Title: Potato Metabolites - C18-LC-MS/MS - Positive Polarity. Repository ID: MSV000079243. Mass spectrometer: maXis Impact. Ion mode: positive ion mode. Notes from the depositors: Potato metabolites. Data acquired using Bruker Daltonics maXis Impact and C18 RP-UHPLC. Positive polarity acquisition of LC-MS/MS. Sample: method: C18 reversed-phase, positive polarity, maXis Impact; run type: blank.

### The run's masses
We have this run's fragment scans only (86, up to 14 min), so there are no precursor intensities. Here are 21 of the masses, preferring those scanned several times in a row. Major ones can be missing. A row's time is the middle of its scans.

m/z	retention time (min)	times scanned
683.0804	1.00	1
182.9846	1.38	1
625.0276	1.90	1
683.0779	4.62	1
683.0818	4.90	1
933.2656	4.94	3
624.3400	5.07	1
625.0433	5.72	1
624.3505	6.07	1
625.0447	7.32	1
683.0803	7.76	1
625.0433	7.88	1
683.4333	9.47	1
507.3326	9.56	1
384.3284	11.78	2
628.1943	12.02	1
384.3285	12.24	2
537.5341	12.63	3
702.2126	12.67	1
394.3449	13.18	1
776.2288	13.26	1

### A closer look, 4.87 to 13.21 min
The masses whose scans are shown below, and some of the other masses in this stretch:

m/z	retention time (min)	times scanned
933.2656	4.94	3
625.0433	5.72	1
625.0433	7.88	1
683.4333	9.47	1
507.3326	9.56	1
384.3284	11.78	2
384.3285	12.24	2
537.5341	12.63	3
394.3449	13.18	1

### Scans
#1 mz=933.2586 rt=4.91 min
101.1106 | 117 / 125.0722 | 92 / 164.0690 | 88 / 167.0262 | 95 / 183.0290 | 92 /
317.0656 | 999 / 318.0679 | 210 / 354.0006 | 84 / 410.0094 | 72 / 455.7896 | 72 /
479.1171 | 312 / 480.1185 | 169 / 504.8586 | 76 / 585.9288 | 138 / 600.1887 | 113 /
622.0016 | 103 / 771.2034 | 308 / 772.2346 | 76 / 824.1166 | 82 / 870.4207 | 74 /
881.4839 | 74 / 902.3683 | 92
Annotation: Likely Petunidin-3-coumaroyl rutinoside-5-glucoside, COc1cc(-c2[o+]c3cc(O)cc(OC4OC(CO)C(O)C(O)C4O)c3cc2OC2OC(COC3OC(C)C(OC(=O)C=Cc4ccc(O)cc4)C(O)C3O)C(O)C(O)C2O)cc(O)c1O or a close isomer (C43H49O23, [M]+). (p = 0.75).
Fragment ions:
183.0290: C8H7O5+
317.0656: C16H13O7+
479.1171: C22H23O12+
480.1185: C29H20O7+•
600.1887: C23H36O18+•
Chance of each structure for C43H49O23 [M]+:
0.43 Petunidin-3-coumaroyl rutinoside-5-glucoside, COc1cc(-c2[o+]c3cc(O)cc(OC4OC(CO)C(O)C(O)C4O)c3cc2OC2OC(COC3OC(C)C(OC(=O)C=Cc4ccc(O)cc4)C(O)C3O)C(O)C(O)C2O)cc(O)c1O
0.04 COc1cc(-c2[o+]c3cc(O)cc(OC4OC(CO)C(O)C(O)C4O)c3cc2OC2OC(COC3OC(C)C(O)C(O)C3O)C(O)C(OC(=O)C=Cc3ccc(O)cc3)C2O)cc(O)c1O
0.03 COc1cc(-c2[o+]c3cc(O)cc(OC4OC(O)C(O)C(O)C4CO)c3cc2OC2OC(COC3OC(C)C(OC(=O)C=Cc4ccc(O)cc4)C(O)C3O)C(O)C(O)C2O)cc(O)c1O
0.50 other

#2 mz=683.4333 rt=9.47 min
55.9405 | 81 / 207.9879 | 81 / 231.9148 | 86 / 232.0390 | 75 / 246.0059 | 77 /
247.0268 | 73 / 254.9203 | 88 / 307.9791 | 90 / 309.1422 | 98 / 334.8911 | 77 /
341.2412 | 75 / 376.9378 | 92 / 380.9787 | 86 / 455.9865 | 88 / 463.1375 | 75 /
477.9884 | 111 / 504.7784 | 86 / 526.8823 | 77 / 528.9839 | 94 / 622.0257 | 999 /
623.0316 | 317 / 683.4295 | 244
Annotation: Best ion formula, uncertain: C35H64NaO11+. Another ion of the same compound would help confirm this. Some main peaks are unassigned, so the spectrum may be mixed.

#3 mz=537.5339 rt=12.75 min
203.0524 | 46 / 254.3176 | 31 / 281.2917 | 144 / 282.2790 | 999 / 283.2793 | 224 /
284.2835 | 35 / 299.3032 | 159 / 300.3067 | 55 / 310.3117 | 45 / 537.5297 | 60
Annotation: [M+H]+ of C34H68N2O2; a weak lead is N-[2-(hexadecanoylamino)ethyl]hexadecanamide, CCCCCCCCCCCCCCCC(=O)NCCNC(=O)CCCCCCCCCCCCCCC or something close to it. A better scan would help confirm this. (p = 0.70).
Fragment ions:
282.2790: C18H36NO+
299.3032: C18H39N2O+
310.3117: C20H40NO+
537.5297: C34H69N2O2+ (precursor)

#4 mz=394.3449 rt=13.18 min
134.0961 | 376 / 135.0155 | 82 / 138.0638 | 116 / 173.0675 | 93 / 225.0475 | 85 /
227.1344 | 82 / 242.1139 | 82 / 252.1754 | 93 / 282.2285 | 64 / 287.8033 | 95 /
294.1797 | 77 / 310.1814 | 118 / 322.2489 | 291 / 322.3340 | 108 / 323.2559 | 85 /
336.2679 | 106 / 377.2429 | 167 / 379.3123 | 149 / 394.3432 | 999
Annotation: [M+H]+ of C28H43N; a weak lead is DODPA, CC(C)(C)CC(C)(C)c1ccc(Nc2ccc(C(C)(C)CC(C)(C)C)cc2)cc1 or something close to it.

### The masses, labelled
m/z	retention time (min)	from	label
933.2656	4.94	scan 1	likely Petunidin-3-coumaroyl rutinoside-5-glucoside or an isomer, C43H49O23 [M]+
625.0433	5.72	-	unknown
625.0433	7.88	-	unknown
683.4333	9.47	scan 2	tentatively C35H64NaO11+ (the spectrum may be mixed)
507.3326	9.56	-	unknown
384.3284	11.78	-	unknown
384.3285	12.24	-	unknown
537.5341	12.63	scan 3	tentatively N-[2-(hexadecanoylamino)ethyl]hexadecanamide or an isomer, C34H68N2O2 [M+H]+, usually a lab contaminant
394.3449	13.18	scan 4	tentatively DODPA or an isomer, C28H43N [M+H]+, usually a lab contaminant